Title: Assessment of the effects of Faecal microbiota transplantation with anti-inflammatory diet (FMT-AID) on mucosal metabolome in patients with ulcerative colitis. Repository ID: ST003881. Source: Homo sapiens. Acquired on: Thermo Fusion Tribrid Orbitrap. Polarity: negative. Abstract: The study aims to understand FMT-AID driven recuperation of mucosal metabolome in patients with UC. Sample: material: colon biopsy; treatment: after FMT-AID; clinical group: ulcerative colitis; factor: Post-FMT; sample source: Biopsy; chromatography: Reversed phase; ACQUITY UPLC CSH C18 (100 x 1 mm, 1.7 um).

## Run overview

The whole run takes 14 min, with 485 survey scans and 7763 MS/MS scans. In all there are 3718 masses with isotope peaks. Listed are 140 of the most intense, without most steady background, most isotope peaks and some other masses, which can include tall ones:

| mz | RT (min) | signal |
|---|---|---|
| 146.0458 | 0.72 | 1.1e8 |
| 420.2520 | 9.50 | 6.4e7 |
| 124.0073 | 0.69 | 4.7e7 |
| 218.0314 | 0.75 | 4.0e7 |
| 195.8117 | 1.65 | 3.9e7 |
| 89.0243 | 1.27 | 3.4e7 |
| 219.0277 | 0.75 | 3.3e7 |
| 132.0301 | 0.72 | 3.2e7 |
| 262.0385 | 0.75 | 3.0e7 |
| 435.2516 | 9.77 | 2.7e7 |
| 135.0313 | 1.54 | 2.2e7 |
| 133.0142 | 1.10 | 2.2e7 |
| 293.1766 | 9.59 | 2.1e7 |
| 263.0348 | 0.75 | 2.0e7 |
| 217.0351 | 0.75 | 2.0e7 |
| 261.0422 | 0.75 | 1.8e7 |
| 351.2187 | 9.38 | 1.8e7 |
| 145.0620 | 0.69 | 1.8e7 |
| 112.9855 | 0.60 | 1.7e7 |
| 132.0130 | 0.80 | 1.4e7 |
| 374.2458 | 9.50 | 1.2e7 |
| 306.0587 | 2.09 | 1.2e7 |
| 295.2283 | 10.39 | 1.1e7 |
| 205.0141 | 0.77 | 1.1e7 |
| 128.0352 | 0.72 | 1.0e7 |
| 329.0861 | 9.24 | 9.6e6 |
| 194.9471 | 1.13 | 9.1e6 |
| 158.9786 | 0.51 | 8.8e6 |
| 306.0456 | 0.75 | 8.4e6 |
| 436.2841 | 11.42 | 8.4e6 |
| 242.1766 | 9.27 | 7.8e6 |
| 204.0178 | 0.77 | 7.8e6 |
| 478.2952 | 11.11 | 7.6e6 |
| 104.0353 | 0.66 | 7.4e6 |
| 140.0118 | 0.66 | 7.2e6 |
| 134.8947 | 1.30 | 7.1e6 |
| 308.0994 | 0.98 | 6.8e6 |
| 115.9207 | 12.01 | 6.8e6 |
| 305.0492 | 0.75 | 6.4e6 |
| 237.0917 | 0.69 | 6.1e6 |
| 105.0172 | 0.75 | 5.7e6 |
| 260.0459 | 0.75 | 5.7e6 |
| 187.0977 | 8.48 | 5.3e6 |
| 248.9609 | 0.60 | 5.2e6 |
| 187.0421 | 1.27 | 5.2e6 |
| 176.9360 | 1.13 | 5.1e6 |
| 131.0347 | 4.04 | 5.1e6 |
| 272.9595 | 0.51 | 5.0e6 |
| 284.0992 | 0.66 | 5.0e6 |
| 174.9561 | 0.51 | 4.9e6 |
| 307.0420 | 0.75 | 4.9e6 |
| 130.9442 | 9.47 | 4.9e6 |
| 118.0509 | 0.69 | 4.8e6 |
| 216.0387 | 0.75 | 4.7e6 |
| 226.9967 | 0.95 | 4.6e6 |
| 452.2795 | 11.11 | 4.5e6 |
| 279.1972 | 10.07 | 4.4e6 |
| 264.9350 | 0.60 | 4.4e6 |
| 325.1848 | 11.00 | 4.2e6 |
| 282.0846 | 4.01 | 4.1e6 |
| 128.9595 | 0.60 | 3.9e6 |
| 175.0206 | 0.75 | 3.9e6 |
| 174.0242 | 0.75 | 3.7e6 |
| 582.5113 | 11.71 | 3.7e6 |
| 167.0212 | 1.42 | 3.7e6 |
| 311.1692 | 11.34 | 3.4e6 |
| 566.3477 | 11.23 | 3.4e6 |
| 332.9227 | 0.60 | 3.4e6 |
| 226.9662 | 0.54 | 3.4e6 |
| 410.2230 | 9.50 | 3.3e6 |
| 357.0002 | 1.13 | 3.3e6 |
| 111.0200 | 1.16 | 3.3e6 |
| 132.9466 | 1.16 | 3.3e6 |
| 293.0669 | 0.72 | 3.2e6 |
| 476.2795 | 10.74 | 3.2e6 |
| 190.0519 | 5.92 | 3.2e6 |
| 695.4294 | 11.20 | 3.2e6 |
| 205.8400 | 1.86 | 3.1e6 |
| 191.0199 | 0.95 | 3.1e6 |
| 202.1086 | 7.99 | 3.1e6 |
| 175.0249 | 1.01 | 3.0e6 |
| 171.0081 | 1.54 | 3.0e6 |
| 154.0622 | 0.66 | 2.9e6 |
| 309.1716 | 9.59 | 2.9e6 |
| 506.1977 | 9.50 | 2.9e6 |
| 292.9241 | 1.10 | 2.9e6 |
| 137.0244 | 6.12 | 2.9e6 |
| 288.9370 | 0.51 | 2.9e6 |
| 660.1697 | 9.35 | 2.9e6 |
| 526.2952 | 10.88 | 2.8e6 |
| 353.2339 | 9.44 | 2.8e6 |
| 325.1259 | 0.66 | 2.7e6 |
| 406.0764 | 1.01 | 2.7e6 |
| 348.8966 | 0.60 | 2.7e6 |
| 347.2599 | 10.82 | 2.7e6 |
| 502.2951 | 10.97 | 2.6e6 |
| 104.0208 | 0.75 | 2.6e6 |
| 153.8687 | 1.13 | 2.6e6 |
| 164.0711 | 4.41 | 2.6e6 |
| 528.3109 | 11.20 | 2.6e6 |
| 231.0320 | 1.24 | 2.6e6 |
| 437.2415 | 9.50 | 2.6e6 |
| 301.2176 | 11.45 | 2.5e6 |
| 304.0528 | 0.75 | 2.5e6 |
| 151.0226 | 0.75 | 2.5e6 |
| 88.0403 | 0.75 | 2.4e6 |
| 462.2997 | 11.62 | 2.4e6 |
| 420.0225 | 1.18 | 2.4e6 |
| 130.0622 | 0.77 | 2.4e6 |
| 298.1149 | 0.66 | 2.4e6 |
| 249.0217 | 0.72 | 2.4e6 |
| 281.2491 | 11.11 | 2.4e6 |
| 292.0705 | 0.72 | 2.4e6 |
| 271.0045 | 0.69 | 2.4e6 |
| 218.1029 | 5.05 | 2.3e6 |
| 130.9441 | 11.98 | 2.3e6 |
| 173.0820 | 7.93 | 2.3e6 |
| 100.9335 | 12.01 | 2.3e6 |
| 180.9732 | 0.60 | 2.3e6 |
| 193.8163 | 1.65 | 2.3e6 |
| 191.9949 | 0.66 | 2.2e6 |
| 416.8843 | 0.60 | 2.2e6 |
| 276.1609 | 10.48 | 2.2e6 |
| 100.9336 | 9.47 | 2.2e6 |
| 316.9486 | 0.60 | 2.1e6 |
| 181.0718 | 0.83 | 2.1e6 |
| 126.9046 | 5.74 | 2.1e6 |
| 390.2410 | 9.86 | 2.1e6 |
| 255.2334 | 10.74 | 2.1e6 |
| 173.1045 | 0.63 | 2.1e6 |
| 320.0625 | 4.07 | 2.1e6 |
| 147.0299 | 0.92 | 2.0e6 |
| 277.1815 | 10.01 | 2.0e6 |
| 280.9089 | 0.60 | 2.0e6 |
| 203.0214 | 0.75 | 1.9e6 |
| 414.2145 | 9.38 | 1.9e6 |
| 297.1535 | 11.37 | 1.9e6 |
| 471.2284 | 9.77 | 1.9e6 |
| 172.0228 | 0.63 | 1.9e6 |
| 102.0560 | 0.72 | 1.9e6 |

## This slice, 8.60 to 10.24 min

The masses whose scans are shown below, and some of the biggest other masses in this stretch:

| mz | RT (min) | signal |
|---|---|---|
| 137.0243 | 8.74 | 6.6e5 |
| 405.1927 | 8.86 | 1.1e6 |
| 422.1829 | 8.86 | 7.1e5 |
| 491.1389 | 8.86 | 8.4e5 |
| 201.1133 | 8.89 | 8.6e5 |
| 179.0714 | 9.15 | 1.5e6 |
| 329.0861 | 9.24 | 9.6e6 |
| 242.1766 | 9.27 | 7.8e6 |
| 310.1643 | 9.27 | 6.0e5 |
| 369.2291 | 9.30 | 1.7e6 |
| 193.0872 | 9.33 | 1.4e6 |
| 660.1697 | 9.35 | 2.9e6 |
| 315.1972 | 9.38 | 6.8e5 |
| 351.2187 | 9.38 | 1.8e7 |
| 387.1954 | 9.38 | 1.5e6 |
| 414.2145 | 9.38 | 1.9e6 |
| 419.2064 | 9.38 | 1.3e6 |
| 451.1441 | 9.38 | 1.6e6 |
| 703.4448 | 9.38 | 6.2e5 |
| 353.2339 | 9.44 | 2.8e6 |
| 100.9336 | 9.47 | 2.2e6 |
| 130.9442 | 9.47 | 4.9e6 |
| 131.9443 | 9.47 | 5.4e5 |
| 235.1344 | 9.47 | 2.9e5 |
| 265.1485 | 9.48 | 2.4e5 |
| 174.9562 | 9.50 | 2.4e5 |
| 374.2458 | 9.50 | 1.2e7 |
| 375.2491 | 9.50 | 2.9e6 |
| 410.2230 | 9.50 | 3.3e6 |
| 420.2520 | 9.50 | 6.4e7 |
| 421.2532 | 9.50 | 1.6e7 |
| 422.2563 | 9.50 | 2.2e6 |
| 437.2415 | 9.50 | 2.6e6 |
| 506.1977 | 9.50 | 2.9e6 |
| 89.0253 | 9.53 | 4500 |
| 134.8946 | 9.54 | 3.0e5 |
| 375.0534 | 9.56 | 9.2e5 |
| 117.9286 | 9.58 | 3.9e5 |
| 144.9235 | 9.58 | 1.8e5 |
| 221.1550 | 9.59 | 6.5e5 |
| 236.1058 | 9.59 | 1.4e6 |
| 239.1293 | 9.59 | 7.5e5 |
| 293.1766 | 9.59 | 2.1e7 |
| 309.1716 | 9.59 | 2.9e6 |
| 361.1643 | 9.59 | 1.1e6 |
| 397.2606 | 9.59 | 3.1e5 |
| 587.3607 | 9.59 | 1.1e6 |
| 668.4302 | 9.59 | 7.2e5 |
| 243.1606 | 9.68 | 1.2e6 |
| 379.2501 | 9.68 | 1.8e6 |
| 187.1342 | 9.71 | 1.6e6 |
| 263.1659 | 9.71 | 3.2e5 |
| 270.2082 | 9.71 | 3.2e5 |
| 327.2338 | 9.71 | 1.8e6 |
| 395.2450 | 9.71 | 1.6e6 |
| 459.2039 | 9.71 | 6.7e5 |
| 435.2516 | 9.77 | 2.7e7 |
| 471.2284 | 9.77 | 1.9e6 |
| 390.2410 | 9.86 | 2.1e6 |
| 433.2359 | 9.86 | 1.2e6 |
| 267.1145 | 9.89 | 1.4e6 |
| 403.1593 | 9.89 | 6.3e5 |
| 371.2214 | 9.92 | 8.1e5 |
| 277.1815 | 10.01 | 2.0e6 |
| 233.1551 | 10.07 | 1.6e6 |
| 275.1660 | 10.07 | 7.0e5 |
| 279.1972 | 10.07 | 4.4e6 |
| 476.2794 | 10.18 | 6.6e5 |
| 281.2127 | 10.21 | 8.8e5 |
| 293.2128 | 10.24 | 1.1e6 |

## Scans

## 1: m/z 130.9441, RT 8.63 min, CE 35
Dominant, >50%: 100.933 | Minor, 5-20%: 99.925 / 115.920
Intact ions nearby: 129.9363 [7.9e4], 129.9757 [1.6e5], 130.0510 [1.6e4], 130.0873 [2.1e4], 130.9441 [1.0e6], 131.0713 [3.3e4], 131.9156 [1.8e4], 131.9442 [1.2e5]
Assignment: Likely inorganic or metal-containing ion. Confidence 0.80.

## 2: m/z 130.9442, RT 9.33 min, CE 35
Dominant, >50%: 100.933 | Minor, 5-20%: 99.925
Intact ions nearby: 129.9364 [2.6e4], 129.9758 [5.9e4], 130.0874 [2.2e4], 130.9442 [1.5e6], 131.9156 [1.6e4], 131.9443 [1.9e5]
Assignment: Likely inorganic or metal-containing ion. Confidence 0.80.

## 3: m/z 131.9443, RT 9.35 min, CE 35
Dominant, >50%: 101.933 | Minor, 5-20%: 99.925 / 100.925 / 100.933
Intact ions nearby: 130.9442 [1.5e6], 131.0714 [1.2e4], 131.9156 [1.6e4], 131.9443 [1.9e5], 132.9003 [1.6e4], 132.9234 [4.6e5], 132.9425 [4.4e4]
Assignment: Likely inorganic or metal-containing ion. Confidence 0.80.

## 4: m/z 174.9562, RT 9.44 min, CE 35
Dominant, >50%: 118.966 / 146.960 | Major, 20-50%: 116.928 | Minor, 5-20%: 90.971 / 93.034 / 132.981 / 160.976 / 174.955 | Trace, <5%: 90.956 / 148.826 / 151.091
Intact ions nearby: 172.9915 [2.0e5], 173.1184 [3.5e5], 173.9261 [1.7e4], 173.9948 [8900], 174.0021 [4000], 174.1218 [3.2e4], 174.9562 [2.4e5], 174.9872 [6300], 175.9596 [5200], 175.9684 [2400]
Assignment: Reads as calcium adduct ion (CaC3H3O6-). Confidence 0.89.

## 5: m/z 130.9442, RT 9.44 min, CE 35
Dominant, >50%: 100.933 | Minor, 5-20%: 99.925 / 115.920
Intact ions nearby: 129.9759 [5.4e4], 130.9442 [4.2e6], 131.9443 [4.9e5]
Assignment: Likely inorganic or metal-containing ion. Confidence 0.80.

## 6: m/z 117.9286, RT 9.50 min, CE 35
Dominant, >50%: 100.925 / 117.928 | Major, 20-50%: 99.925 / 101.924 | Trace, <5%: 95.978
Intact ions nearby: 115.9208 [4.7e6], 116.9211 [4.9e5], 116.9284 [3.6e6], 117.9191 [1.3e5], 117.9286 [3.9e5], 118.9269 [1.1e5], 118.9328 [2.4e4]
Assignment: Likely inorganic or metal-containing ion. A better scan would help confirm this. Confidence 0.78.

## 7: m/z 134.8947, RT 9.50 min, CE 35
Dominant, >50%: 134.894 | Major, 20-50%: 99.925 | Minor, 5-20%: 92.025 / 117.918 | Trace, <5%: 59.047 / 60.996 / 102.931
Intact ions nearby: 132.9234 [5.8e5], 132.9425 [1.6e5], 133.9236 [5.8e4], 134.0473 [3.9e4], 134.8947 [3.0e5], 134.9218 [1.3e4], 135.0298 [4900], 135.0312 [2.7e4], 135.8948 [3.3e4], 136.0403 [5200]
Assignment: Likely inorganic or metal-containing ion. Confidence 0.80.

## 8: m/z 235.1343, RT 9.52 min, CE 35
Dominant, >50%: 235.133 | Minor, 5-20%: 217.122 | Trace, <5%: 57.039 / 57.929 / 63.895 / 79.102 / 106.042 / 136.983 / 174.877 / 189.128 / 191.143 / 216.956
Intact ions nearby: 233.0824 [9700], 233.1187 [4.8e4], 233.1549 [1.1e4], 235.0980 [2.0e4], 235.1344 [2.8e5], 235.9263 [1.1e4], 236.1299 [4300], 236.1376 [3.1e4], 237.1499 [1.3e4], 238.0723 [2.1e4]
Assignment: The ion is C14H19O3-. Confidence 0.99.
Peak formulas, by exact mass:
  m/z 106.042 C7H6O-•
  m/z 189.128 C13H17O-
  m/z 191.143 C13H19O-
  m/z 217.122 C14H17O2-
  m/z 235.133 C14H19O3- (precursor)

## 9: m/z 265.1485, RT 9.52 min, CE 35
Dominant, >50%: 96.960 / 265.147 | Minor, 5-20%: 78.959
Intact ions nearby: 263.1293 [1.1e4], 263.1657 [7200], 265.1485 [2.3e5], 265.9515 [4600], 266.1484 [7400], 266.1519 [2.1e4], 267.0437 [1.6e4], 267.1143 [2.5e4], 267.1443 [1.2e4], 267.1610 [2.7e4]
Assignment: Likely Dodecyl sulfate, CCCCCCCCCCCCOS(=O)(=O)O or a close isomer (C12H26O4S, [M-H]-). Confidence 0.90.
Peak formulas, by exact mass:
  m/z 96.960 HO4S-
  m/z 265.147 C12H25O4S- (precursor)

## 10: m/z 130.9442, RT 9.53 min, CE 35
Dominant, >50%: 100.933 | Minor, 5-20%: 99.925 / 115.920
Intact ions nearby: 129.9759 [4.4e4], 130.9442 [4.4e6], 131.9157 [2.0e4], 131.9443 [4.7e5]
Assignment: Likely inorganic or metal-containing ion. Confidence 0.80.

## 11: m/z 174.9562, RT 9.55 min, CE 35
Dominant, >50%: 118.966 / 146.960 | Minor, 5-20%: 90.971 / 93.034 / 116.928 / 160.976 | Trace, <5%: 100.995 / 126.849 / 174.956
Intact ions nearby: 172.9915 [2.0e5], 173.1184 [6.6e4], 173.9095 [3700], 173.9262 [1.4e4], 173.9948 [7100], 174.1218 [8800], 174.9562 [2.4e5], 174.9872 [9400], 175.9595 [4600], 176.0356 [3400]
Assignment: Reads as calcium adduct ion (CaC3H3O6-). Confidence 0.89.

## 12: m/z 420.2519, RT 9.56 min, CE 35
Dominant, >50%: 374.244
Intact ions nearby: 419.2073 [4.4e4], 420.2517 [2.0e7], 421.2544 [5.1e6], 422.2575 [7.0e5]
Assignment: The ion is C22H34N3O5-. A better scan would help confirm this. Confidence 0.96.
Peak formulas, by exact mass:
  m/z 374.244 C21H32N3O3-

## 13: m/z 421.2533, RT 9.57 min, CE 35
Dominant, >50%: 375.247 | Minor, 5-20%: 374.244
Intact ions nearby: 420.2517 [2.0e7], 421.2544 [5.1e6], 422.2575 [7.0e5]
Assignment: The ion is C22H34N3O5-. The selected precursor is its M+1 isotope peak.

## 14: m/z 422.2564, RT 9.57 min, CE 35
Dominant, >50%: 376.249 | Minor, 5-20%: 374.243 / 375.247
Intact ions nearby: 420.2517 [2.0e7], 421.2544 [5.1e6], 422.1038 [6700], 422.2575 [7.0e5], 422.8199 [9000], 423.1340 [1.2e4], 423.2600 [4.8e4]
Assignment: Ion formula probably C22H34N3O5-. The selected precursor is its M+2 isotope peak.

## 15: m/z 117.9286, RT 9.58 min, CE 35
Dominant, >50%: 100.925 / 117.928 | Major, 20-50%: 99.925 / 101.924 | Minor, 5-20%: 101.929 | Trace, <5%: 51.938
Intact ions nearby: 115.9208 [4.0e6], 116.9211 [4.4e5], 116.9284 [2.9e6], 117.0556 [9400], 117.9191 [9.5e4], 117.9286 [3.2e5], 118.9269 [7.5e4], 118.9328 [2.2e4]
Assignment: Likely inorganic or metal-containing ion. A better scan would help confirm this. Confidence 0.78.

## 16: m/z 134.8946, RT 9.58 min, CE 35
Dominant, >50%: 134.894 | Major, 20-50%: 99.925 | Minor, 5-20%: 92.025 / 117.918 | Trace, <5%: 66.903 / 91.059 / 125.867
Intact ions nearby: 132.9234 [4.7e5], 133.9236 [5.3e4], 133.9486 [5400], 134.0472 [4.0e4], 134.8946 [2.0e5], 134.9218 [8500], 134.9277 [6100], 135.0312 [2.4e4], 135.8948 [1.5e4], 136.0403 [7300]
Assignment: Likely inorganic or metal-containing ion. Confidence 0.80.

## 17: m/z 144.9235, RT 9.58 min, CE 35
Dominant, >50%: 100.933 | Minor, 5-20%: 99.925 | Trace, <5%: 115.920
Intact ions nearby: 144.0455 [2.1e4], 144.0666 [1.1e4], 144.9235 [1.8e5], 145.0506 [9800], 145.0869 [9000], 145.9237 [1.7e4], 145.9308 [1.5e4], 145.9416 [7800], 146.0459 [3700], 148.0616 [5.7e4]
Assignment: Likely inorganic or metal-containing ion. Confidence 0.80.

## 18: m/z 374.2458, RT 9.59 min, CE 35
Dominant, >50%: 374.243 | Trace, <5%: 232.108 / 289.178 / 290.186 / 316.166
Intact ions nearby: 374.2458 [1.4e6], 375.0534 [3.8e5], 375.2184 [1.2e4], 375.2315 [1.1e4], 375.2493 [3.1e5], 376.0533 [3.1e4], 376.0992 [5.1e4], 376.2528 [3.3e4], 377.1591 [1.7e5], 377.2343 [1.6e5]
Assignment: Elutes with scan 12, and together they fit one molecule, C21H33N3O3, as [M+HCOO]- there and [M-H]- here. Tentatively CC(C)(C)C(=O)Nc1cc(NC(=O)C(C)(C)C)cc(NC(=O)C(C)(C)C)c1 (C21H33N3O3, [M-H]-). Confidence 0.65.
Peak formulas, by exact mass:
  m/z 232.108 C12H14N3O2-
  m/z 290.186 C16H24N3O2-
  m/z 316.166 C17H22N3O3-
  m/z 374.243 C21H32N3O3- (precursor)
Structure candidates for C21H33N3O3 [M-H]-, most likely first:
  CC(C)(C)C(=O)Nc1cc(NC(=O)C(C)(C)C)cc(NC(=O)C(C)(C)C)c1, p=0.65
  CC(C)(C)C(=O)Nc1ccc(NC(=O)C(C)(C)C)c(NC(=O)C(C)(C)C)c1, p=0.03
  something else, p=0.32

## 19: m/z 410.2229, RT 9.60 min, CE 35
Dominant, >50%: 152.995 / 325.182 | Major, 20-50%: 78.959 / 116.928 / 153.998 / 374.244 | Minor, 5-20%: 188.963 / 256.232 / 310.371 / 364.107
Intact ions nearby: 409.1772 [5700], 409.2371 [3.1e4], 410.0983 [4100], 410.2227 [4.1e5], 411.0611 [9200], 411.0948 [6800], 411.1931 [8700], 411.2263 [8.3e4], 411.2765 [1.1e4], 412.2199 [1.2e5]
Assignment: Comes out with scan 18, and together they fit one molecule, C21H33N3O3, as [M-H]- there and [M+Cl]- here. So this ion is probably C21H33ClN3O3-.

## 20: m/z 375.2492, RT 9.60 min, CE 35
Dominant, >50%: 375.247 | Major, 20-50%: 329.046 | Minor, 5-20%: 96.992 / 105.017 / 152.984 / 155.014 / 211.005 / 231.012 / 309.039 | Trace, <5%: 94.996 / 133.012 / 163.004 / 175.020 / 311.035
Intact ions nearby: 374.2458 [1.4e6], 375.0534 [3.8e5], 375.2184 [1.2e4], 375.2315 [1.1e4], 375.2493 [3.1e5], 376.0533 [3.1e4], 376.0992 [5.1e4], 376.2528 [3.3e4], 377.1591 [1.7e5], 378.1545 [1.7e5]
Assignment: Ion formula probably C21H32N3O3-. The selected precursor is its M+1 isotope peak. The spectrum may be mixed.

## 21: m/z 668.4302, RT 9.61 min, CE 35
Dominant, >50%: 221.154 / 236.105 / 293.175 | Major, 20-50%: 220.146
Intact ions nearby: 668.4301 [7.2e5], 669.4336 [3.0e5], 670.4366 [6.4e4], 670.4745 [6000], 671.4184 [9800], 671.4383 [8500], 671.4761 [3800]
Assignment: Formula only (level 4): C36H64NO8P, [M-H]-.
Peak formulas, by exact mass:
  m/z 221.154 C14H21O2-
  m/z 236.105 C9H19NO4P-
  m/z 293.175 C17H25O4-

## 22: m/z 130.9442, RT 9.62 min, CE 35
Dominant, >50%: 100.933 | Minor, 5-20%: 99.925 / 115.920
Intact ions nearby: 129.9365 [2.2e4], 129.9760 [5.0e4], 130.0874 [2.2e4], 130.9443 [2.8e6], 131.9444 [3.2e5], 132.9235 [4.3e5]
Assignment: Likely inorganic or metal-containing ion. Confidence 0.80.

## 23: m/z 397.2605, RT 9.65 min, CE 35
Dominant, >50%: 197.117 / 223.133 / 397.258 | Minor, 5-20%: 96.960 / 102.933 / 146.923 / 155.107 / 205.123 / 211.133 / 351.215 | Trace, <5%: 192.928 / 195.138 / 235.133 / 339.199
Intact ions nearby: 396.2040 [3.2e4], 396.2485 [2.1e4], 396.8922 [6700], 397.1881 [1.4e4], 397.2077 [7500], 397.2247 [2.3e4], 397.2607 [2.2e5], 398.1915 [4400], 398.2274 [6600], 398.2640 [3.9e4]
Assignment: C22H37O6-; most likely C22H38O6 as [M-H]-. No structure assigned. Confidence 0.85. Likely class: Fatty Acyls.
Peak formulas, by exact mass:
  m/z 155.107 C9H15O2-
  m/z 195.138 C12H19O2-
  m/z 197.117 C11H17O3-
  m/z 205.123 C13H17O2-
  m/z 211.133 C12H19O3-
  m/z 223.133 C13H19O3-
  m/z 235.133 C14H19O3-
  m/z 351.215 C20H31O5-
  m/z 397.258 C22H37O6- (precursor)
Structure candidates for C22H38O6 [M-H]-, most likely first:
  CCCCCC(O)C=CC1OC(O)CC(O)C1CC=CCCCCCC(=O)O, p=0.18
  CCCCCC(O)C=CC1OC(C(O)CC=CCCCCCC(=O)O)CC1O, p=0.10
  CCCCCC1OC(C(O)C=CC(O)CC=CCCCCCC(=O)O)CC1O (in silico), p=0.03
  something else, p=0.69

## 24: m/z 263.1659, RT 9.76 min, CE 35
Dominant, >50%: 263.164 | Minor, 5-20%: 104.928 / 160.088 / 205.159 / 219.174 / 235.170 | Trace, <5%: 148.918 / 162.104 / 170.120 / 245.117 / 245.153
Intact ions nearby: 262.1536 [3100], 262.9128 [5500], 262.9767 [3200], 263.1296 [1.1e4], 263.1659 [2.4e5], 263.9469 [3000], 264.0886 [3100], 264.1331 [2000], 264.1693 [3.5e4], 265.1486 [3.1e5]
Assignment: The ion is C16H23O3-. May be an in-source fragment. Confidence 0.99.
Peak formulas, by exact mass:
  m/z 160.088 C11H12O-•
  m/z 162.104 C11H14O-•
  m/z 205.159 C14H21O-
  m/z 219.174 C15H23O-
  m/z 235.170 C15H23O2-
  m/z 245.153 C16H21O2-
  m/z 263.164 C16H23O3- (precursor)

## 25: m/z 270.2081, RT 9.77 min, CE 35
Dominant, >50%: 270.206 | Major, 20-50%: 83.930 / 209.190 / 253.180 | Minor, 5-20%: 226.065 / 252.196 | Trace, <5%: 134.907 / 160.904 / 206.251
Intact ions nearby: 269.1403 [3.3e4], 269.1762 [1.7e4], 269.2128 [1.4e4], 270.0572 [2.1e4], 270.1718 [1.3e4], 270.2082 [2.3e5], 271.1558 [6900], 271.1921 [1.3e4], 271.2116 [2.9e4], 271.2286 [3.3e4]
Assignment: C15H28NO3-; most likely C15H29NO3 as [M-H]-. No structure assigned. Confidence 0.98. Likely class: Fatty Acyls.
Peak formulas, by exact mass:
  m/z 209.190 C14H25O-
  m/z 252.196 C15H26NO2-
  m/z 253.180 C15H25O3-
  m/z 270.206 C15H28NO3- (precursor)
Structure candidates for C15H29NO3 [M-H]-, most likely first:
  15-amino-15-oxopentadecanoic acid, NC(=O)CCCCCCCCCCCCCC(=O)O (in silico), p=0.20
  something else, p=0.80

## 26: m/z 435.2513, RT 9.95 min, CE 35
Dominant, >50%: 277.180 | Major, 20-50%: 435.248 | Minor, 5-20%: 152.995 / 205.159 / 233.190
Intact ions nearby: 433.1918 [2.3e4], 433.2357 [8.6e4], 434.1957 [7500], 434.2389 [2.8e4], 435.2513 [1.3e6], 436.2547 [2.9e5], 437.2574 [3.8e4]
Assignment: C23H35N2O6-; most likely C23H36N2O6 as [M-H]-. No structure assigned. Confidence 0.97. Likely class: Carboxylic acids and derivatives.
Peak formulas, by exact mass:
  m/z 205.159 C14H21O-
  m/z 233.190 C16H25O-
  m/z 277.180 C17H25O3-
  m/z 435.248 C23H35N2O6- (precursor)
Structure candidates for C23H36N2O6 [M-H]-, most likely first:
  CC(C)(C)c1cc(CCC(=O)OCCNC(=O)C(=O)NCCO)cc(C(C)(C)C)c1O (in silico), p=0.21
  something else, p=0.79

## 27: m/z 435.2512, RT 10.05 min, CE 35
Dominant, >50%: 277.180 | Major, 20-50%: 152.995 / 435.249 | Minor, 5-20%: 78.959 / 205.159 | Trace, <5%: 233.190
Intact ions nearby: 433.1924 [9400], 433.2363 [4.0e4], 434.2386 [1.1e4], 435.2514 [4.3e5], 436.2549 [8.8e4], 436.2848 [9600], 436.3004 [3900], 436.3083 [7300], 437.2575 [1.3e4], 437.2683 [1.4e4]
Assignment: C23H35N2O6-; most likely C23H36N2O6 as [M-H]-. No structure assigned. Confidence 0.97.
Peak formulas, by exact mass:
  m/z 205.159 C14H21O-
  m/z 233.190 C16H25O-
  m/z 277.180 C17H25O3-
  m/z 435.249 C23H35N2O6- (precursor)
Structure candidates for C23H36N2O6 [M-H]-, most likely first:
  CC(C)(C)c1cc(CCC(=O)OCCNC(=O)C(=O)NCCO)cc(C(C)(C)C)c1O (in silico), p=0.21
  something else, p=0.79

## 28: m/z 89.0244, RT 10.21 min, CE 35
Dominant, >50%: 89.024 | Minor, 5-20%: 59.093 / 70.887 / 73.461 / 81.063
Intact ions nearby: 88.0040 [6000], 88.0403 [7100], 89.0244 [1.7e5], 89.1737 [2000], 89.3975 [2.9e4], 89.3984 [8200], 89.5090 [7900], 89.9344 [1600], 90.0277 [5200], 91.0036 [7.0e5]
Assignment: The ion is C3H5O3-. A better scan would help confirm this.

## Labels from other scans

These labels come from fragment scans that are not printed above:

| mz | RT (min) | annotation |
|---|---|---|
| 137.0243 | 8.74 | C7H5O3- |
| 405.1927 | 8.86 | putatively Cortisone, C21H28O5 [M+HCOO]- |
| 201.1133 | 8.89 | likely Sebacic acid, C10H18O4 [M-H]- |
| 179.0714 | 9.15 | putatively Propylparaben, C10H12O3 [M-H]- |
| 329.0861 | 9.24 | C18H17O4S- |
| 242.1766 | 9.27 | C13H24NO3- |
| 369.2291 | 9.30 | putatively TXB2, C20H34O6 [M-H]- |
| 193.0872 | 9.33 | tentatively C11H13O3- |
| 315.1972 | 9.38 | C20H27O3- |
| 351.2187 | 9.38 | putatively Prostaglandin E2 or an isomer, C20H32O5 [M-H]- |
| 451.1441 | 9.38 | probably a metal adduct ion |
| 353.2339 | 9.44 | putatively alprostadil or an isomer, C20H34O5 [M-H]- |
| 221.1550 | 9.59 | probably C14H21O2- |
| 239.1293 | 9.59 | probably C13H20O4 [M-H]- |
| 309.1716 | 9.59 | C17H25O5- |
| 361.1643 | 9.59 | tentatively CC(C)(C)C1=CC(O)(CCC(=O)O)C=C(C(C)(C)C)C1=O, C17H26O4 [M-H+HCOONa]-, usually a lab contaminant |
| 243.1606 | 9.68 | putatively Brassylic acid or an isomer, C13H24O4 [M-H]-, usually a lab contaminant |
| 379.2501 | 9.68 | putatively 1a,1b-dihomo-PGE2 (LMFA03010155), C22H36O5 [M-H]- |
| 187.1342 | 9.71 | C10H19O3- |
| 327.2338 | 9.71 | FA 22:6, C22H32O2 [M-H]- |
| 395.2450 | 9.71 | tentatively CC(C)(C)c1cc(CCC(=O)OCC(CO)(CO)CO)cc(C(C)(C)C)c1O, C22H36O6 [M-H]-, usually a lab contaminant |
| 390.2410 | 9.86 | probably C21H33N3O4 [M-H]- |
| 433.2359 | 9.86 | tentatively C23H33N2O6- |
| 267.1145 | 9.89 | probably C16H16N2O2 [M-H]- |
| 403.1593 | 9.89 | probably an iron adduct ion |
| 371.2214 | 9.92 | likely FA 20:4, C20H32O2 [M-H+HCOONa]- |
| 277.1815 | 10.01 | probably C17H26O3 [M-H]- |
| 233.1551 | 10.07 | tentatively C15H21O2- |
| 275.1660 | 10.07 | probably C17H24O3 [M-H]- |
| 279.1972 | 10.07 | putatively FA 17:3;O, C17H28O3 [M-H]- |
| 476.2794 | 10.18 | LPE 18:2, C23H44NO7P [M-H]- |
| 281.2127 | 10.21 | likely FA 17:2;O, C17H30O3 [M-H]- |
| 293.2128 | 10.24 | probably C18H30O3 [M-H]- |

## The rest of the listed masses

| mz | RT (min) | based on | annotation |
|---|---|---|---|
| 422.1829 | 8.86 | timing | probably [M+NO3]- of the molecule that gives 405.1927 (putatively Cortisone) |
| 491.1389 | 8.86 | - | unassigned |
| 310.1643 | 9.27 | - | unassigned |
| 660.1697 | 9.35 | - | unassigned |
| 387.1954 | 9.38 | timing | probably [M+Cl]- of the molecule that gives 351.2187 (putatively Prostaglandin E2 or an isomer) |
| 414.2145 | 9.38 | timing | probably [M+NO3]- of the molecule that gives 351.2187 (putatively Prostaglandin E2 or an isomer) |
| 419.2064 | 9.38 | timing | probably [M-H+HCOONa]- of the molecule that gives 351.2187 (putatively Prostaglandin E2 or an isomer) |
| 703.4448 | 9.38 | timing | probably [2M-H]- of the molecule that gives 351.2187 (putatively Prostaglandin E2 or an isomer) |
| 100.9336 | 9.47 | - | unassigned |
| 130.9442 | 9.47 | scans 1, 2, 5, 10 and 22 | probably an inorganic or metal-containing ion |
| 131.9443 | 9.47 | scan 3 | probably an inorganic or metal-containing ion |
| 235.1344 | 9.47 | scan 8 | C14H19O3- |
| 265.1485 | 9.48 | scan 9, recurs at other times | likely Dodecyl sulfate or an isomer, C12H26O4S [M-H]-, usually a lab contaminant (perhaps background, or a peak's tail) |
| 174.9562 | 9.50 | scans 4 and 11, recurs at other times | probably a calcium adduct ion (perhaps background, or a peak's tail) |
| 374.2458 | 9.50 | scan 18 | tentatively CC(C)(C)C(=O)Nc1cc(NC(=O)C(C)(C)C)cc(NC(=O)C(C)(C)C)c1, C21H33N3O3 [M-H]-, usually a lab contaminant |
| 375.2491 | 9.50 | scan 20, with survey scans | probably an isotope peak of 374.2458 |
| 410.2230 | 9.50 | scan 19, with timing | probably [M+Cl]- of the molecule that gives 374.2458 (C21H33N3O3), usually a lab contaminant |
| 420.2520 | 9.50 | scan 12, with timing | probably [M+HCOO]- of the molecule that gives 374.2458 (C21H33N3O3), usually a lab contaminant |
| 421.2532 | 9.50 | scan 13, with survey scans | probably an isotope peak of 420.2520 |
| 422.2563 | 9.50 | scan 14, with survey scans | probably an isotope peak of 420.2520 |
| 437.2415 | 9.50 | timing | probably [M+NO3]- of the molecule that gives 374.2458 (C21H33N3O3), usually a lab contaminant |
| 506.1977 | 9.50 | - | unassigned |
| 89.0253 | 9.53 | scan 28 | probably C3H5O3- |
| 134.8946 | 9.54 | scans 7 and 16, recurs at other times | probably an inorganic or metal-containing ion (perhaps background, or a peak's tail) |
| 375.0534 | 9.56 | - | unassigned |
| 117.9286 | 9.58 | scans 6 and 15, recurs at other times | probably an inorganic or metal-containing ion (perhaps background, or a peak's tail) |
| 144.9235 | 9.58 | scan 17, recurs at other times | probably an inorganic or metal-containing ion (perhaps background, or a peak's tail) |
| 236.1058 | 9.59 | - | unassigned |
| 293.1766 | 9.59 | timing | probably [M-H]- of the molecule that gives 361.1643 (tentatively CC(C)(C)C1=CC(O)(CCC(=O)O)C=C(C(C)(C)C)C1=O), usually a lab contaminant |
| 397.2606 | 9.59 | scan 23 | probably C22H38O6 [M-H]- |
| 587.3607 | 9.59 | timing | probably [2M-H]- of the molecule that gives 361.1643 (tentatively CC(C)(C)C1=CC(O)(CCC(=O)O)C=C(C(C)(C)C)C1=O), usually a lab contaminant |
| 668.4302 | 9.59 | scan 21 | probably C36H64NO8P [M-H]- |
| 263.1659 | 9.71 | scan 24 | C16H23O3- |
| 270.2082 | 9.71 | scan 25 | probably C15H29NO3 [M-H]- |
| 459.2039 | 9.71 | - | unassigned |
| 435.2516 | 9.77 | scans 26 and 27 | probably C23H36N2O6 [M-H]- |
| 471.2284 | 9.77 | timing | probably [M+Cl]- of the molecule that gives 435.2516 (C23H36N2O6) |

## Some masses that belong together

- At 8.86 min, 2 masses probably come from one molecule, putatively Cortisone (C21H28O5): 405.1927 [M+HCOO]- and 422.1829 [M+NO3]-.
- At 9.38 min, 5 masses probably come from one molecule, putatively Prostaglandin E2 or an isomer (C20H32O5): 351.2187 [M-H]-, 387.1954 [M+Cl]-, 414.2145 [M+NO3]-, 419.2064 [M-H+HCOONa]- and 703.4448 [2M-H]-.
- At 9.50 min, 4 masses probably come from one molecule, tentatively CC(C)(C)C(=O)Nc1cc(NC(=O)C(C)(C)C)cc(NC(=O)C(C)(C)C)c1 (C21H33N3O3), usually a lab contaminant: 374.2458 [M-H]-, 420.2520 [M+HCOO]-, 410.2230 [M+Cl]- and 437.2415 [M+NO3]-.
- At 9.59 min, 3 masses probably come from one molecule, tentatively CC(C)(C)C1=CC(O)(CCC(=O)O)C=C(C(C)(C)C)C1=O (C17H26O4), usually a lab contaminant: 361.1643 [M-H+HCOONa]-, 293.1766 [M-H]- and 587.3607 [2M-H]-.
- At 9.77 min, 2 masses probably come from one molecule, C23H36N2O6: 435.2516 [M-H]- and 471.2284 [M+Cl]-.